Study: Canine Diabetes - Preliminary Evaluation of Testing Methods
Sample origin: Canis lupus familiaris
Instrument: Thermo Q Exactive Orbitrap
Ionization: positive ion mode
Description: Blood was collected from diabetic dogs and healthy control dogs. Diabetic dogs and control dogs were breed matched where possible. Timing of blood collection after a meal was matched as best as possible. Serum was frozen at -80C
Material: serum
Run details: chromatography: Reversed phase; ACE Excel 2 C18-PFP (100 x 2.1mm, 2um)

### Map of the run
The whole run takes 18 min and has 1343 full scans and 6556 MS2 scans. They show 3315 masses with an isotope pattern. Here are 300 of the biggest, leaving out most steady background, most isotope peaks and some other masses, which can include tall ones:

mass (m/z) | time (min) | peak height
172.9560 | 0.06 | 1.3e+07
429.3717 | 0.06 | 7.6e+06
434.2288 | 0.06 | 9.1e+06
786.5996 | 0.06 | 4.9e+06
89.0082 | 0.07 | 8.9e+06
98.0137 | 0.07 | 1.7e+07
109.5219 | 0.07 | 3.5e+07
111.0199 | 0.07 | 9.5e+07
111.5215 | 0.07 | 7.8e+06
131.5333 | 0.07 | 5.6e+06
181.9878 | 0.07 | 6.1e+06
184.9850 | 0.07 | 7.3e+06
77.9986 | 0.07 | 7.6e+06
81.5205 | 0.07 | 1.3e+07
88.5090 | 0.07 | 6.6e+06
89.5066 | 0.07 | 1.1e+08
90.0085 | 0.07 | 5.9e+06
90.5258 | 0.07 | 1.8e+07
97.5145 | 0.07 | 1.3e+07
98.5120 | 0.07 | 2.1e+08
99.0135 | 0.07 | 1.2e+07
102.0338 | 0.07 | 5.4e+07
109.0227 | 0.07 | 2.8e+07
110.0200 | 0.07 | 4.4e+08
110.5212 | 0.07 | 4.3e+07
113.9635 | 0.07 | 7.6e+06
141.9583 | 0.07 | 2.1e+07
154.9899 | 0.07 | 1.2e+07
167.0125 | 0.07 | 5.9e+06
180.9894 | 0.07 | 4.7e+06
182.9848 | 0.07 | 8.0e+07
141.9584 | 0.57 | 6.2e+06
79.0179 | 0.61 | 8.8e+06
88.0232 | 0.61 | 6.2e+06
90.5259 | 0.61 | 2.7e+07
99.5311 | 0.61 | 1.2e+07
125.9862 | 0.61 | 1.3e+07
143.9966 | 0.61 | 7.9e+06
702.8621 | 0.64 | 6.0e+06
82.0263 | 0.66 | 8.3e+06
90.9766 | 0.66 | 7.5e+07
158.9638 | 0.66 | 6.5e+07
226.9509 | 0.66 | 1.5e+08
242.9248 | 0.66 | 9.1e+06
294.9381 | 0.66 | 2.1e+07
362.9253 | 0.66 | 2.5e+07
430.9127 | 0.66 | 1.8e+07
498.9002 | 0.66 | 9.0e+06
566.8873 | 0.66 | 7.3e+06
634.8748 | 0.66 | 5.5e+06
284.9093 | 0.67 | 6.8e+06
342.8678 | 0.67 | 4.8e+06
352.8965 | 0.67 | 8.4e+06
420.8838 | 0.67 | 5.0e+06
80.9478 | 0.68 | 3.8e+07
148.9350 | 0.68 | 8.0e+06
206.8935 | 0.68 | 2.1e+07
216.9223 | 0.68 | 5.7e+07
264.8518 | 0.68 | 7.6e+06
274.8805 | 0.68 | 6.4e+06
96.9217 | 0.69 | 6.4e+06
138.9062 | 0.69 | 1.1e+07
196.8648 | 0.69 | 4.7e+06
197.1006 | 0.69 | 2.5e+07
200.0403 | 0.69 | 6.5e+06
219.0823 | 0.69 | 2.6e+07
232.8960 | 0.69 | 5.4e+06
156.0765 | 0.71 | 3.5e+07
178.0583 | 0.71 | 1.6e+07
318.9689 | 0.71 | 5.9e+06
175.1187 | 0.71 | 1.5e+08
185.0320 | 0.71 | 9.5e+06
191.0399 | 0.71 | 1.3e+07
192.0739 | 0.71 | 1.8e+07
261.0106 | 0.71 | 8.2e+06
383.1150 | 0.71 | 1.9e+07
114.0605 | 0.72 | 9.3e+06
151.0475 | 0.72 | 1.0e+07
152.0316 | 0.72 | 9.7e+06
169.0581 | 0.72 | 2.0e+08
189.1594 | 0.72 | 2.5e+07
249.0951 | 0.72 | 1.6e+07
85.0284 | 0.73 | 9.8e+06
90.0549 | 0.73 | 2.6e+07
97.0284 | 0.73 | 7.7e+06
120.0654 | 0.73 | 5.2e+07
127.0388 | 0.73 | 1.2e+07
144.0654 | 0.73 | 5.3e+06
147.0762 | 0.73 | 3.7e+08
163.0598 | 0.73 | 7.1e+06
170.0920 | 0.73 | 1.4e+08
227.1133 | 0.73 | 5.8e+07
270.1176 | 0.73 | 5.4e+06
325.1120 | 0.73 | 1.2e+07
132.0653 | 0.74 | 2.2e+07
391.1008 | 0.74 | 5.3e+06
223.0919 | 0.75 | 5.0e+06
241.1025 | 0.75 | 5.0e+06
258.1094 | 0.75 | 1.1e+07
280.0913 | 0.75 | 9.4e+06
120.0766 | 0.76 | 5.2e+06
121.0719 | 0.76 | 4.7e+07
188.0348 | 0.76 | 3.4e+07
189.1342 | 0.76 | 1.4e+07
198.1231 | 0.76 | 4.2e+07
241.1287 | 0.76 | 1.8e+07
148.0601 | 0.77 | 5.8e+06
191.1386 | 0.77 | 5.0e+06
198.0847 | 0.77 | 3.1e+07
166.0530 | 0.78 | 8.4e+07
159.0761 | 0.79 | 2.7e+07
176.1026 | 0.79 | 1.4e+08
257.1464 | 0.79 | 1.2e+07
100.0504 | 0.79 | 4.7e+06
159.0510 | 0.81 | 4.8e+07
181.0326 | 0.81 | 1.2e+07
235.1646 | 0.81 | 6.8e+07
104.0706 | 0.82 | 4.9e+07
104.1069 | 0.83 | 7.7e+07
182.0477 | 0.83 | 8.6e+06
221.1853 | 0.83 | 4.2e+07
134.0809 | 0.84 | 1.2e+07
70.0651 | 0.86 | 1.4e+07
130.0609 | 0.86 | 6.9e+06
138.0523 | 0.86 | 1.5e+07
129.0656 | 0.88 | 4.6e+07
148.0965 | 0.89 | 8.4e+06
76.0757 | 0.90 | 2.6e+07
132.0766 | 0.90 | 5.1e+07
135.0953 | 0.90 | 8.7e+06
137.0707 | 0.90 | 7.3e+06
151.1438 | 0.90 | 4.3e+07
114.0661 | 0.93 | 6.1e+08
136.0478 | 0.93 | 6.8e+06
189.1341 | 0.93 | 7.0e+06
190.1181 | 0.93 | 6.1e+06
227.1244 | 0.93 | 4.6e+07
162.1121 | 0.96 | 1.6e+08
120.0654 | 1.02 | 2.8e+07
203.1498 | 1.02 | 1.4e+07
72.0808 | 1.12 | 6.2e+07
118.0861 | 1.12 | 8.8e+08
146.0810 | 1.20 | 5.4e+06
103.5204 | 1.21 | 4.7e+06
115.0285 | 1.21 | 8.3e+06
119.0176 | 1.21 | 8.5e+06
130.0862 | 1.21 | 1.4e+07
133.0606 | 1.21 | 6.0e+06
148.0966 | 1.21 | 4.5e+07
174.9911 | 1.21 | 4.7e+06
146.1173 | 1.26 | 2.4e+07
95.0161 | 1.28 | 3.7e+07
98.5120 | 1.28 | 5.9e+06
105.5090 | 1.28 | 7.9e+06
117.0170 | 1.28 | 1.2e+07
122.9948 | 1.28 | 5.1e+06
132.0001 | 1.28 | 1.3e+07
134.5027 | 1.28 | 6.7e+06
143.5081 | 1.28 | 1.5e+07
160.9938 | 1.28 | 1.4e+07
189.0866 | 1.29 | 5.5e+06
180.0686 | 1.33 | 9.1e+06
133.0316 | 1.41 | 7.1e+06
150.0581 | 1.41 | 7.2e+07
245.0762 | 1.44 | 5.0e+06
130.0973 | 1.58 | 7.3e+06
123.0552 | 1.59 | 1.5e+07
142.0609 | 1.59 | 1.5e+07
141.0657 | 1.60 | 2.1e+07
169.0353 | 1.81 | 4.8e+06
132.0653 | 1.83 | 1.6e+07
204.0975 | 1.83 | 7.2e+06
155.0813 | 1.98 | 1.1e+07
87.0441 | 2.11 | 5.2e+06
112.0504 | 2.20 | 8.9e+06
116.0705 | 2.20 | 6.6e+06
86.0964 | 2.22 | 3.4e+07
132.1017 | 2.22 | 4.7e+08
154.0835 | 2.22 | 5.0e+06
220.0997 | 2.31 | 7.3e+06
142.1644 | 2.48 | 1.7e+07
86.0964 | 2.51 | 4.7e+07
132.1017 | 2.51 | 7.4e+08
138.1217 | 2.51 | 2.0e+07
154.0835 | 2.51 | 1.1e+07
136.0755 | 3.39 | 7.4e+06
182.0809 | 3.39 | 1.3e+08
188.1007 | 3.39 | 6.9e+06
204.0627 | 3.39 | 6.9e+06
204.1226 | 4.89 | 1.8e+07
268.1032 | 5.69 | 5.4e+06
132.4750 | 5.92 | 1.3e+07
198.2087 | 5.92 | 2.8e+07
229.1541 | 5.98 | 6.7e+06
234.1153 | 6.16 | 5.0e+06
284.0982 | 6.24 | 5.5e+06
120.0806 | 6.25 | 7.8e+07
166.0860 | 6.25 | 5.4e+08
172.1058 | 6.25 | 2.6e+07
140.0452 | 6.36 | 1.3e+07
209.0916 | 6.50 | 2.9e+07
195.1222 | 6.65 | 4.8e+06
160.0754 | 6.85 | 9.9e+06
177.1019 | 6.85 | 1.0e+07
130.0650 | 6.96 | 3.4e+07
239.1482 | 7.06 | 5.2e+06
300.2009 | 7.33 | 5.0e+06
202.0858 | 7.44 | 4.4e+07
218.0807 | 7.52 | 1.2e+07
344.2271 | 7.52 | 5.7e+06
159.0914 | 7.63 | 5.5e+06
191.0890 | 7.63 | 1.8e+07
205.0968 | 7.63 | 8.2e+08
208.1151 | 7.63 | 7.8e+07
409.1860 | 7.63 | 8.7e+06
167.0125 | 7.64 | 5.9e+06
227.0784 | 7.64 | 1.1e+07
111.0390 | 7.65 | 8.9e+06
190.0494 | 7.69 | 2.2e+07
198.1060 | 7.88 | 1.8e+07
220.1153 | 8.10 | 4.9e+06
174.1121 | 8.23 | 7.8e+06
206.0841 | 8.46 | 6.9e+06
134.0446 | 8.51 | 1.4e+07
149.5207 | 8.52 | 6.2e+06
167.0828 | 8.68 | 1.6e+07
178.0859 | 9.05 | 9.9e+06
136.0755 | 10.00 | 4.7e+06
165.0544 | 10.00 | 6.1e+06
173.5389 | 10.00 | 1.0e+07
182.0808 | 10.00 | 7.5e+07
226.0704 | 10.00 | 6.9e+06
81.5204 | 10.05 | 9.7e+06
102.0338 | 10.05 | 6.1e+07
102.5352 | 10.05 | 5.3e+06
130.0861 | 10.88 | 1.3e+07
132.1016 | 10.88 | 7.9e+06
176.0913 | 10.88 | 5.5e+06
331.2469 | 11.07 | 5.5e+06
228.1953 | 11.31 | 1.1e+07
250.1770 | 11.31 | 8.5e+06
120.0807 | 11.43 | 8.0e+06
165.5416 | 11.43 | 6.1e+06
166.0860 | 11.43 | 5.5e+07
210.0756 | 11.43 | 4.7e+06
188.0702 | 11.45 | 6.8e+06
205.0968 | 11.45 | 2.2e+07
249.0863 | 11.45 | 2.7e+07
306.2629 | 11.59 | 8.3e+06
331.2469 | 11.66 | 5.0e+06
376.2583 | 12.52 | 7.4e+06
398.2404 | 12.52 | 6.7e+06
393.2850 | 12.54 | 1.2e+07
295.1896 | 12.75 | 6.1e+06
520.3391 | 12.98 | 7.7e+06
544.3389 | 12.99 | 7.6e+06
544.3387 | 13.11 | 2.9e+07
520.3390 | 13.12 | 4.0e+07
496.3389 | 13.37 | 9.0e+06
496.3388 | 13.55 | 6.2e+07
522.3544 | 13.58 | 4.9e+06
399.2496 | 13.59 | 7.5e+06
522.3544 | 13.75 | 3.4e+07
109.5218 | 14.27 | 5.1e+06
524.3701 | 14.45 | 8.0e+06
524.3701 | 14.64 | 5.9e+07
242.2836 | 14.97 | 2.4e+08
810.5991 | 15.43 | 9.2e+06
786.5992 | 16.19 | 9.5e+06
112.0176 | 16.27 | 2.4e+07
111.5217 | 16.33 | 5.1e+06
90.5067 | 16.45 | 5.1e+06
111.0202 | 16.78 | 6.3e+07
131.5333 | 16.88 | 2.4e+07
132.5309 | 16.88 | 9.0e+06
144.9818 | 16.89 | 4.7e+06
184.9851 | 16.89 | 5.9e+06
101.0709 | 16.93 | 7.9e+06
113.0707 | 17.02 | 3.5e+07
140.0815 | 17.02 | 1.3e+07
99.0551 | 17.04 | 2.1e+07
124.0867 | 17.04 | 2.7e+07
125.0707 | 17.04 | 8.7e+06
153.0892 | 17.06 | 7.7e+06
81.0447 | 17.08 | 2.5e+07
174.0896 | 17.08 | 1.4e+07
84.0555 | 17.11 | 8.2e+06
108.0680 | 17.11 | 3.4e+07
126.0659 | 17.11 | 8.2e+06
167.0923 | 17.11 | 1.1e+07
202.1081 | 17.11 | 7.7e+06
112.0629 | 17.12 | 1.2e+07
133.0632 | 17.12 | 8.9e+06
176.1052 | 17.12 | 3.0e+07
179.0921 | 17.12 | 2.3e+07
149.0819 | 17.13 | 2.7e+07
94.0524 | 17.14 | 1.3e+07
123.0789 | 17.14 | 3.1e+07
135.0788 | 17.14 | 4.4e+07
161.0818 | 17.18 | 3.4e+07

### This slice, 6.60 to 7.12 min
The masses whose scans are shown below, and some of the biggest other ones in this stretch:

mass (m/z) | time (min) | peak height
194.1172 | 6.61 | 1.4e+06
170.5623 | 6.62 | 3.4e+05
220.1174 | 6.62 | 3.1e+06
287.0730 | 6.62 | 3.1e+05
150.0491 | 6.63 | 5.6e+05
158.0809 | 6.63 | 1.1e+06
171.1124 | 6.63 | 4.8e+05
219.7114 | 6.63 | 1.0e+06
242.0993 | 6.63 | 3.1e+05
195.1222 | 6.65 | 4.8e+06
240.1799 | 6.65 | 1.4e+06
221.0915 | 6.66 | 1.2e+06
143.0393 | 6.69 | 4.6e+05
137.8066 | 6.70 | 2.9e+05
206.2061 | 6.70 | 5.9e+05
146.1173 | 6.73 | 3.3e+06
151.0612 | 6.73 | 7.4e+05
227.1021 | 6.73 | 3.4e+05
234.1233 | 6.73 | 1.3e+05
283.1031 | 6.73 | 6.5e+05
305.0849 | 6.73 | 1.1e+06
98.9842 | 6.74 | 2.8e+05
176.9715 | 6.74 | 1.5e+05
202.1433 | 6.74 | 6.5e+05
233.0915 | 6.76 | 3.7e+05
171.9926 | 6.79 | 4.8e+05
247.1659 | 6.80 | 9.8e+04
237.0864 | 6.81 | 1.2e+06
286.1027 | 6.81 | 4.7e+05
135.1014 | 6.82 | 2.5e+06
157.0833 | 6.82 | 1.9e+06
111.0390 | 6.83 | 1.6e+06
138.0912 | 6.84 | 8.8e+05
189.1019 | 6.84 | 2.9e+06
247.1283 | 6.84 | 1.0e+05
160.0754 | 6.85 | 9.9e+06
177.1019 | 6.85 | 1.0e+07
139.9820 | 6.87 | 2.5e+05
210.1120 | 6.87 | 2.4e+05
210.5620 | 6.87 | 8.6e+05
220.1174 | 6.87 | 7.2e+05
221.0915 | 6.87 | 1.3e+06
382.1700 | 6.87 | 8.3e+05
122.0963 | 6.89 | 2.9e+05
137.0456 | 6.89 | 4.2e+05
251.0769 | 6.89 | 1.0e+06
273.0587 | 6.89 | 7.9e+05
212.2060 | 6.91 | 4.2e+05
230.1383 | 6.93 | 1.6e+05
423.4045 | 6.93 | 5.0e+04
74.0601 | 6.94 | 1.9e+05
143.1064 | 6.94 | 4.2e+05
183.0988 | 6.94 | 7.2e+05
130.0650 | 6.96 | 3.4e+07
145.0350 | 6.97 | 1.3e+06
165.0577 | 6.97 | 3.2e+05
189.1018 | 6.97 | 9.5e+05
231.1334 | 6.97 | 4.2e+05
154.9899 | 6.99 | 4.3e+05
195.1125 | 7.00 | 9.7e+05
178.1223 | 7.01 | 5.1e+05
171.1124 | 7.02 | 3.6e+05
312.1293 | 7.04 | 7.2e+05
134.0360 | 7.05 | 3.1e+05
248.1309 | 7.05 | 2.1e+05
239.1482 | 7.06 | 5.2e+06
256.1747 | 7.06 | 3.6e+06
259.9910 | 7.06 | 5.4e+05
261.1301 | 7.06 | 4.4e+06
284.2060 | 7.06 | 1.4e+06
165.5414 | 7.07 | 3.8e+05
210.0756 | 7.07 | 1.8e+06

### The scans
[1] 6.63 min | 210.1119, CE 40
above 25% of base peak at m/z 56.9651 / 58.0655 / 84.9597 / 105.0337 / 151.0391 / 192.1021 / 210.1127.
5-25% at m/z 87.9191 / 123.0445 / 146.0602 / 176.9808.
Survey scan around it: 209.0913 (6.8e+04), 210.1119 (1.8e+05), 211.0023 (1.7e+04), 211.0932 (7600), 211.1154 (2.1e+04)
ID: Composition C11H16NO3+; not identified further.
Fragment ions: 210.1127: C11H16NO3+ precursor | 192.1021: C11H14NO2+ (H2O lost) | 151.0391: C8H7O3+ (C3H9N lost) | 146.0602: C9H8NO+ | 123.0445: C7H7O2+ (C4H9NO lost) | 105.0337: C7H5O+ | 58.0655: C3H8N+

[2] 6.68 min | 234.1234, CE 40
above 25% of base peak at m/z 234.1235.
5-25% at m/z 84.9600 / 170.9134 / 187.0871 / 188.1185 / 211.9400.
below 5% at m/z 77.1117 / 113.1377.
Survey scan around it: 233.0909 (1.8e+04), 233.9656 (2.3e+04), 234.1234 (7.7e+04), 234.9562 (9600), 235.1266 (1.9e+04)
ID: Ion formula probably C12H16N3O2+.

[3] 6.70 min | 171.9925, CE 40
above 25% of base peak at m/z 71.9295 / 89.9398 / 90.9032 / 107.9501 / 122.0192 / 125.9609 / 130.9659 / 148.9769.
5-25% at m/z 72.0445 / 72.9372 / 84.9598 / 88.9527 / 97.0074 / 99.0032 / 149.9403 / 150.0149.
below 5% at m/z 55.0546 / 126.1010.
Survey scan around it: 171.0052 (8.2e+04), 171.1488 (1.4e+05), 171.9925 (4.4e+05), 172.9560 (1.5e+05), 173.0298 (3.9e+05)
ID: Likely inorganic or metal-containing ion.

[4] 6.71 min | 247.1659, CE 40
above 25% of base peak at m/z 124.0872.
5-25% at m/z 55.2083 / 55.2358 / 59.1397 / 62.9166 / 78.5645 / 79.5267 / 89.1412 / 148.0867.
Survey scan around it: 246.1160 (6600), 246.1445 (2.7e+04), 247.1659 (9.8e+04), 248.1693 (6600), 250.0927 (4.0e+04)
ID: Composition C12H19N6+; not identified further. A better scan would help confirm this.
Fragment ions: 148.0867: C8H10N3+ (C4H9N3 lost) | 124.0872: C6H10N3+

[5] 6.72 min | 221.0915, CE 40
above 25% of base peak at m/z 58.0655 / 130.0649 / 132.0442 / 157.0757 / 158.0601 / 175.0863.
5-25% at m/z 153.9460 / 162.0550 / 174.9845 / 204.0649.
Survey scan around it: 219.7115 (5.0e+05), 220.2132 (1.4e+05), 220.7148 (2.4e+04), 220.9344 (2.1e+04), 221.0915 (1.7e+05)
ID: [M+H]+ of C11H12N2O3; best candidate, uncertain: Oxindolylalanine, NC(CC1C(=O)Nc2ccccc21)C(=O)O.
Fragment ions: 204.0649: C11H10NO3+ (NH3 lost) | 175.0863: C10H11N2O+ (CH2O2 lost) | 162.0550: C9H8NO2+ (C2H5NO lost) | 158.0601: C10H8NO+ (CH5NO2 lost) | 157.0757: C10H9N2+ (CH2O2 + H2O lost) | 132.0442: C8H6NO+ (C3H7NO2 lost) | 130.0649: C9H8N+ (C2H5NO3 lost) | 58.0655: C3H8N+
Chance of each structure for C11H12N2O3 [M+H]+: 61% Oxindolylalanine, NC(CC1C(=O)Nc2ccccc21)C(=O)O | 4% O=C(O)C1CC2c3ccccc3NOC2N1 | 4% 2-(3-amino-2-oxo-3,4-dihydro-1H-quinolin-4-yl)acetic acid, NC1C(=O)Nc2ccccc2C1CC(=O)O | 3% O=C(O)C1CC2(O)c3ccccc3NC2N1 | 28% not listed

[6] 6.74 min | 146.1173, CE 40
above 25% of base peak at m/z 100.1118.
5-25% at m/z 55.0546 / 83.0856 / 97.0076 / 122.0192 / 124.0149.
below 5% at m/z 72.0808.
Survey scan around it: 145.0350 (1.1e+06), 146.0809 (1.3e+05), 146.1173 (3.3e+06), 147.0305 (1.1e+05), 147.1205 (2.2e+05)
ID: Composition C7H16NO2+; not identified further. Class: Carboxylic acids and derivatives.
Fragment ions: 100.1118: C6H14N+ (CH2O2 lost) | 83.0856: C6H11+ (CH5NO2 lost) | 72.0808: C4H10N+ (C3H6O2 lost) | 55.0546: C4H7+ (C3H9NO2 lost)

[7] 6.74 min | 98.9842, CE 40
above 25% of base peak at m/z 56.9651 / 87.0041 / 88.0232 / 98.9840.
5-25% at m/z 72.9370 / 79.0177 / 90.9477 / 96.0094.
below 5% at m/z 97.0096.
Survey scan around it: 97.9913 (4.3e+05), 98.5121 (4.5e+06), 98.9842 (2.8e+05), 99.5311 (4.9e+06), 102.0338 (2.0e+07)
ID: Ion formula probably C2H4KO2+. Much of the strong signal is not assigned to this ion. The spectrum may be mixed.

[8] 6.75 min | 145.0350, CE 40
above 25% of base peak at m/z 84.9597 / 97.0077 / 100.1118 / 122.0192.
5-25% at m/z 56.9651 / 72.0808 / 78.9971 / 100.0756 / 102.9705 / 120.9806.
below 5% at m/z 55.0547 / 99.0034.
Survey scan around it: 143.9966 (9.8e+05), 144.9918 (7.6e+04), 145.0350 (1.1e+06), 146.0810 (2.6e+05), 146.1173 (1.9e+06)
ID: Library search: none. No confident formula.

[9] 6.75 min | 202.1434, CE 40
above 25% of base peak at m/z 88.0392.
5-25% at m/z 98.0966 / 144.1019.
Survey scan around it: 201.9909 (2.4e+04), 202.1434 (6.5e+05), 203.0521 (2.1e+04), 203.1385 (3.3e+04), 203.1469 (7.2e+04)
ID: Likely formula C10H19NO3 ([M+H]+, ion C10H20NO3+). Class: Carboxylic acids and derivatives.
Fragment ions: 144.1019: C7H14NO2+ (C3H6O lost) | 98.0966: C6H12N+ | 88.0392: C3H6NO2+
Chance of each structure for C10H19NO3 [M+H]+: 21% CC(=O)CCNC(CC(C)C)C(=O)O (in silico) | 79% not listed

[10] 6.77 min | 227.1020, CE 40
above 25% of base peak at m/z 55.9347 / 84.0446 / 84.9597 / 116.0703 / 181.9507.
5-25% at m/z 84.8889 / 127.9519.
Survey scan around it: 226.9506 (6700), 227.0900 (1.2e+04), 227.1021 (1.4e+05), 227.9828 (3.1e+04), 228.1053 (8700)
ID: Composition C10H15N2O4+; not identified further. A better scan would help confirm this. Much of the strong signal is not assigned to this ion.

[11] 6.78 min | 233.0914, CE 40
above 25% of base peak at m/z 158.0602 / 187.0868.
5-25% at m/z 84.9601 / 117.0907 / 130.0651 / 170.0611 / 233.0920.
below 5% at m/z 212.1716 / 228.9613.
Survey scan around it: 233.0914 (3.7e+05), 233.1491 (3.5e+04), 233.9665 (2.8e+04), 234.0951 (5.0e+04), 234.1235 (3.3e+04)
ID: Composition C12H13N2O3+; not identified further.
Fragment ions: 233.0920: C12H13N2O3+ precursor | 187.0868: C11H11N2O+ (CH2O2 lost) | 158.0602: C10H8NO+ (C2H5NO2 lost) | 130.0651: C9H8N+

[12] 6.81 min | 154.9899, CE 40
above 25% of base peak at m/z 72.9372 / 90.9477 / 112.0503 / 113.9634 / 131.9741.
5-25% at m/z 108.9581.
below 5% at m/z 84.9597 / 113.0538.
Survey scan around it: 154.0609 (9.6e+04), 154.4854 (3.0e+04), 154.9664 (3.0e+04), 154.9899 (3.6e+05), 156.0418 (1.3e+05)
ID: Likely inorganic or metal-containing ion.

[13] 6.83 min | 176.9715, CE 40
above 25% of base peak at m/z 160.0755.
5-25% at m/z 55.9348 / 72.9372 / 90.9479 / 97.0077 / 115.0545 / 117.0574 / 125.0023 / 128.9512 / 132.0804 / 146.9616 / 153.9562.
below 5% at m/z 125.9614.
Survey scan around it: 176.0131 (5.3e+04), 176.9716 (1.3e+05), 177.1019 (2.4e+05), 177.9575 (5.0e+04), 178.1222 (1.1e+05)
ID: Probably not a sample metabolite as such: iron adduct ion, FeC3H7NO4+. The spectrum may be mixed.

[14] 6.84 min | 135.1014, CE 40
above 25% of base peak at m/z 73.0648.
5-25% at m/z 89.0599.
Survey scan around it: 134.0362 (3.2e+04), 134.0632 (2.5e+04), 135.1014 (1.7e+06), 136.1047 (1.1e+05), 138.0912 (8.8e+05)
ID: [M+H]+ of C6H14O3, probably 2-(2-Ethoxyethoxy)ethanol, CCOCCOCCO. Class: Organooxygen compounds.
Fragment ions: 89.0599: C4H9O2+ (C2H6O lost) | 73.0648: C4H9O+ from *CCOCC
Chance of each structure for C6H14O3 [M+H]+: 80% 2-(2-Ethoxyethoxy)ethanol, CCOCCOCCO | 20% not listed

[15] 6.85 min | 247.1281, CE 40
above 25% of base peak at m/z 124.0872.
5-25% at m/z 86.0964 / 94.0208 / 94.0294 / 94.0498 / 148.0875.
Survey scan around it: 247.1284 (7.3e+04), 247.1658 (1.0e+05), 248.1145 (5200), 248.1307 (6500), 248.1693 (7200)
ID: Composition C10H19N2O5+; not identified further. A better scan would help confirm this. The spectrum may be mixed.

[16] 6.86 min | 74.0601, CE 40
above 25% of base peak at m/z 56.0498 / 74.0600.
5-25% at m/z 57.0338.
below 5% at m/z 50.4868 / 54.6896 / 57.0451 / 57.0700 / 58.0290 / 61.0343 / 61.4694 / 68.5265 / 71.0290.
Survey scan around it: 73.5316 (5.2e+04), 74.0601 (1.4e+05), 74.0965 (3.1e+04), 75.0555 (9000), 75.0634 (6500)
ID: [M+H]+ of C3H7NO; best candidate, uncertain: Aminoacetone, CC(=O)CN.
Fragment ions: 74.0600: C3H8NO+ precursor | 58.0290: C2H4NO+ (CH4 lost) | 57.0338: C3H5O+ (NH3 lost) | 56.0498: C3H6N+ (H2O lost)
Chance of each structure for C3H7NO [M+H]+: 51% Aminoacetone, CC(=O)CN | 49% not listed

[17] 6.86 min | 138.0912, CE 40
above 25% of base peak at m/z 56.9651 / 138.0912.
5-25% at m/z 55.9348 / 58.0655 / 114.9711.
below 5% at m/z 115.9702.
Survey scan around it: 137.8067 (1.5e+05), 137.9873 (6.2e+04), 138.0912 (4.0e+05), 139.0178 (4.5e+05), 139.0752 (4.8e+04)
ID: Ion formula probably C8H12NO+. The call may need more than this one scan. Much of the strong signal is not assigned to this ion.

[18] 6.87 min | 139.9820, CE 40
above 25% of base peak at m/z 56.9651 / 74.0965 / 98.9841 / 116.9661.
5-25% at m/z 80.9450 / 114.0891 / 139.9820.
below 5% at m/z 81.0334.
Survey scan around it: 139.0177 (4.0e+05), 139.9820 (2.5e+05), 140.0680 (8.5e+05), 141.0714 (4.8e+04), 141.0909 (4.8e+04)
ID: Likely inorganic or metal-containing ion. The spectrum may be mixed.

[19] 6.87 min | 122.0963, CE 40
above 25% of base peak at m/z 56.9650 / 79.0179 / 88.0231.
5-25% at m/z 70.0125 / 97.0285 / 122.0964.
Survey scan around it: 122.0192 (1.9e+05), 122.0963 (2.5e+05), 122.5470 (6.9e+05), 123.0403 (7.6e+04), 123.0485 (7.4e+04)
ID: Ion formula probably C8H12N+. The call may need more than this one scan. Much of the strong signal is not assigned to this ion. The spectrum may be mixed.

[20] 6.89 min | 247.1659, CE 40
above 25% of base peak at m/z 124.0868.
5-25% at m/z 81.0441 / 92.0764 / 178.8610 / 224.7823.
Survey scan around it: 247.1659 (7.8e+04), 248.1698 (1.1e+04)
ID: Composition C12H19N6+; not identified further. A better scan would help confirm this.
Fragment ions: 124.0868: C6H10N3+ | 81.0441: C4H5N2+

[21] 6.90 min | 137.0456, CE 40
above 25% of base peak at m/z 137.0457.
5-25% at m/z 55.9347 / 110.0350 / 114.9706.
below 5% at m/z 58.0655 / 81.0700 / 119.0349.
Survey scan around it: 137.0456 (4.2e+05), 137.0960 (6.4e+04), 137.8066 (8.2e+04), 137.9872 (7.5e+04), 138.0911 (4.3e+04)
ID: Ion formula probably C5H5N4O+.

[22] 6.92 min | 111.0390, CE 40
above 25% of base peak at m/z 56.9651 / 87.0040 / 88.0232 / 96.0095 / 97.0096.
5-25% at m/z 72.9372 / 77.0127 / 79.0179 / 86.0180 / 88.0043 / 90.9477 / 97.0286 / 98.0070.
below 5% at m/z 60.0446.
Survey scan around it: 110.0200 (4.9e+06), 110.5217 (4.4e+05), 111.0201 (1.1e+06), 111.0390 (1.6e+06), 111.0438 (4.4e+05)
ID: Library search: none. No confident formula. The spectrum may be mixed.

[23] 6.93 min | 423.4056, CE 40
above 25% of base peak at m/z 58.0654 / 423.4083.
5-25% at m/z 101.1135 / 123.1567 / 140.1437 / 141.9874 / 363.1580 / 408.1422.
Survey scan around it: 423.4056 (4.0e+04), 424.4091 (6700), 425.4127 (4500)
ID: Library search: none. Tentative formulas, best first: C25H51N4O+, score 0.16.

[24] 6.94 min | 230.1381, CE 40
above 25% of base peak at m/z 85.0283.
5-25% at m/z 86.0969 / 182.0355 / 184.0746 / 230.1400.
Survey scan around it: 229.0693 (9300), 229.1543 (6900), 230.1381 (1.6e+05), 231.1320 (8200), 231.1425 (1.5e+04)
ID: Ion formula probably C11H20NO4+.
Fragment ions: 230.1400: C11H20NO4+ precursor | 86.0969: C5H12N+ | 85.0283: C4H5O2+

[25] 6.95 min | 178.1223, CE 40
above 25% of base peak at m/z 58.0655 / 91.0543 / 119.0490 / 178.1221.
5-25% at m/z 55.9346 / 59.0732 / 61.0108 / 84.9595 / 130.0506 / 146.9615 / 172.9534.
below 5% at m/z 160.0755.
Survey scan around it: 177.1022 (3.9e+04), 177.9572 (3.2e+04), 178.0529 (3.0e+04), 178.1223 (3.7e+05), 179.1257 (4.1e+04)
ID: Composition C11H16NO+; not identified further.
Fragment ions: 178.1221: C11H16NO+ precursor | 119.0490: C8H7O+ (C3H9N lost) | 91.0543: C7H7+ (C4H9NO lost) | 58.0655: C3H8N+
Chance of each structure for C11H16NO [M]+: 34% (3-formylphenyl)methyl-trimethylazanium, C[N+](C)(C)Cc1cccc(C=O)c1 | 27% (2-formylphenyl)methyl-trimethylazanium, C[N+](C)(C)Cc1ccccc1C=O | 16% trimethyl(phenacyl)azanium, C[N+](C)(C)CC(=O)c1ccccc1 | 4% (4-formylphenyl)methyl-trimethylazanium, C[N+](C)(C)Cc1ccc(C=O)cc1 | 19% not listed

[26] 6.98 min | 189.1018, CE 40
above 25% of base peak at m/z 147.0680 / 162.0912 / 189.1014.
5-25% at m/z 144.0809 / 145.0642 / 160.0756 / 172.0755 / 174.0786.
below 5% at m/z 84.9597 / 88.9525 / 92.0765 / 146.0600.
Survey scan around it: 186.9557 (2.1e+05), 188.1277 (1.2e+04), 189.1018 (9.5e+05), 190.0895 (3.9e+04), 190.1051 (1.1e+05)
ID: Composition C11H13N2O+; not identified further.
Fragment ions: 189.1014: C11H13N2O+ precursor | 174.0786: C10H10N2O+• | 172.0755: C11H10NO+ (NH3 lost) | 162.0912: C10H12NO+ (HCN lost) | 160.0756: C10H10NO+ (CH3N lost) | 147.0680: C9H9NO+• | 146.0600: C9H8NO+ (C2H5N lost) | 145.0642: C10H9O+ (CH4N2 lost) | 144.0809: C10H10N+ (CH3NO lost)

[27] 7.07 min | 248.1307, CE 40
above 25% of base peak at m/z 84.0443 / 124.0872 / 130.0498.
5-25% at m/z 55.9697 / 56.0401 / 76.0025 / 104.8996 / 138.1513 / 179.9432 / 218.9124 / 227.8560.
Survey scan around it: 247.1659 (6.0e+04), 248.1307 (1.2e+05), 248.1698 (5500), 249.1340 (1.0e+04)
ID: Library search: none. No confident formula.

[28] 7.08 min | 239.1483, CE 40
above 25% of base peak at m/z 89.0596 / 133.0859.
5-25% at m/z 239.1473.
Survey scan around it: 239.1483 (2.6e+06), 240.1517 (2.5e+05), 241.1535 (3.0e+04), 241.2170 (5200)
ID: Composition C10H23O6+; not identified further. Class: Organooxygen compounds.
Fragment ions: 239.1473: C10H23O6+ precursor | 133.0859: C6H13O3+ | 89.0596: C4H9O2+

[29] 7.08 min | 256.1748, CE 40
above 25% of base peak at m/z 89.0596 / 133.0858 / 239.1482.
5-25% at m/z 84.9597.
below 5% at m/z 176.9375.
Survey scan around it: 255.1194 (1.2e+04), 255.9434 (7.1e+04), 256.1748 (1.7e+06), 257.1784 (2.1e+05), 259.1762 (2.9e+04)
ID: Elutes with scan 28, and together they fit one molecule, C10H22O6, as [M+H]+ there and [M+NH4]+ here. [M+NH4]+ of C10H22O6, probably pentaethylene glycol, OCCOCCOCCOCCOCCO. Class: Organooxygen compounds.
Fragment ions: 239.1482: C10H23O6+ (NH3 lost) | 133.0858: C6H13O3+ from *CCOCCOCCO | 89.0596: C4H9O2+ from *CCOCCO
Chance of each structure for C10H22O6 [M+NH4]+: 89% pentaethylene glycol, OCCOCCOCCOCCOCCO | 11% not listed

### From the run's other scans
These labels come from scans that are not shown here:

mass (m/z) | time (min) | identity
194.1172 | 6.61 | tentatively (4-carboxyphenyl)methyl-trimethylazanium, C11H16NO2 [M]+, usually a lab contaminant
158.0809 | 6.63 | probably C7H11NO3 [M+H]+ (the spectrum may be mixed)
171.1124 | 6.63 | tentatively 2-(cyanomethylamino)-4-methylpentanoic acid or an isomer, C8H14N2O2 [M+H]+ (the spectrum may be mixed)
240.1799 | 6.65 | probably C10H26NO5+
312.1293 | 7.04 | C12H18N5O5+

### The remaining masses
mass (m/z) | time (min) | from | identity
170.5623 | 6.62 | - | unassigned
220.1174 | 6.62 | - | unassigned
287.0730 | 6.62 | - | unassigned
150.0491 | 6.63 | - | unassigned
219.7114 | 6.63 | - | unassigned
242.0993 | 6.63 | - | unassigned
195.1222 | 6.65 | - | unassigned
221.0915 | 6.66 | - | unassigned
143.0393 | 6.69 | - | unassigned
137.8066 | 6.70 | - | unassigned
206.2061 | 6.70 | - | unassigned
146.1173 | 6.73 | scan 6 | C7H16NO2+
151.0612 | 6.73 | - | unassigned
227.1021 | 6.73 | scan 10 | probably C10H15N2O4+ (the spectrum may be mixed)
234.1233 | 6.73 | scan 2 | tentatively C12H16N3O2+
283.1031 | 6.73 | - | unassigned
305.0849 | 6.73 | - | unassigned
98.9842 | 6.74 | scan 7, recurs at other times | tentatively C2H4KO2+ (the spectrum may be mixed) (perhaps background, or a peak's tail)
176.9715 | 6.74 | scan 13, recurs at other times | probably an iron adduct ion (perhaps background, or a peak's tail)
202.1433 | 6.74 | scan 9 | probably C10H19NO3 [M+H]+
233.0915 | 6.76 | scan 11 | C12H13N2O3+
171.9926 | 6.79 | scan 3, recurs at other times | probably an inorganic or metal-containing ion (perhaps background, or a peak's tail)
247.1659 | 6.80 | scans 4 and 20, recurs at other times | probably C12H19N6+ (perhaps background, or a peak's tail)
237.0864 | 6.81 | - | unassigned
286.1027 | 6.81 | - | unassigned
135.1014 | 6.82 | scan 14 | likely 2-(2-Ethoxyethoxy)ethanol, C6H14O3 [M+H]+, usually a lab contaminant
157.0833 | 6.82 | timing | probably [M+Na]+ of the molecule that gives 135.1014 (likely 2-(2-Ethoxyethoxy)ethanol), usually a lab contaminant
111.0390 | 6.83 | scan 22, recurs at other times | unassigned (perhaps background, or a peak's tail)
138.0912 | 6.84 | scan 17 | tentatively C8H12NO+ (the spectrum may be mixed)
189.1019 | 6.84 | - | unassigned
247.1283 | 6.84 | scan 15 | probably C10H19N2O5+ (the spectrum may be mixed)
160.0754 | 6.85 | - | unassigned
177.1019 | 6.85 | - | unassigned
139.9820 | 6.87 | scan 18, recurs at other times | probably an inorganic or metal-containing ion (perhaps background, or a peak's tail)
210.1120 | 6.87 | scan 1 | C11H16NO3+
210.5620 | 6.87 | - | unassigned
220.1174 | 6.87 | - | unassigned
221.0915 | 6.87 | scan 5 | tentatively Oxindolylalanine, C11H12N2O3 [M+H]+
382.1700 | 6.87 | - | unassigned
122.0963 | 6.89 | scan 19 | tentatively C8H12N+ (the spectrum may be mixed)
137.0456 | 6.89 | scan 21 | tentatively C5H5N4O+
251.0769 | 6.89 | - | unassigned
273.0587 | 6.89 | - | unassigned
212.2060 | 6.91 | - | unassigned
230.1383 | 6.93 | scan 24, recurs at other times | tentatively C11H20NO4+ (perhaps background, or a peak's tail)
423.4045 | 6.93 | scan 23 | unassigned
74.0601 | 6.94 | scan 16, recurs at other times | tentatively Aminoacetone, C3H7NO [M+H]+ (perhaps background, or a peak's tail)
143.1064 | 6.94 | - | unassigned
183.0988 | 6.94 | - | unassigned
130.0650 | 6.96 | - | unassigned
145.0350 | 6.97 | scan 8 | unassigned
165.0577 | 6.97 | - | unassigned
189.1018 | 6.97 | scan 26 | C11H13N2O+
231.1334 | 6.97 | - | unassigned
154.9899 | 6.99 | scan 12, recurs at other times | probably an inorganic or metal-containing ion (perhaps background, or a peak's tail)
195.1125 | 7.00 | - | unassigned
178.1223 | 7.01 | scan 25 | C11H16NO+
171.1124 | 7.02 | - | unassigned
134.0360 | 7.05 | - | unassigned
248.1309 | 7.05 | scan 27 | unassigned
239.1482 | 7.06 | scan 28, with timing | probably [M+H]+ of the molecule that gives 256.1747 (likely pentaethylene glycol), usually a lab contaminant
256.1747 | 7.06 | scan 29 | likely pentaethylene glycol, C10H22O6 [M+NH4]+, usually a lab contaminant
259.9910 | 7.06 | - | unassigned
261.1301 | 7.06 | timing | probably [M+Na]+ of the molecule that gives 256.1747 (likely pentaethylene glycol), usually a lab contaminant
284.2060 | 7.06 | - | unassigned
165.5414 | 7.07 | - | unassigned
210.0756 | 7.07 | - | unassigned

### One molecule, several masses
- At 6.82 min, 2 masses probably come from one molecule, likely 2-(2-Ethoxyethoxy)ethanol (C6H14O3), usually a lab contaminant: 135.1014 [M+H]+ and 157.0833 [M+Na]+.
- At 7.06 min, 3 masses probably come from one molecule, likely pentaethylene glycol (C10H22O6), usually a lab contaminant: 256.1747 [M+NH4]+, 239.1482 [M+H]+ and 261.1301 [M+Na]+.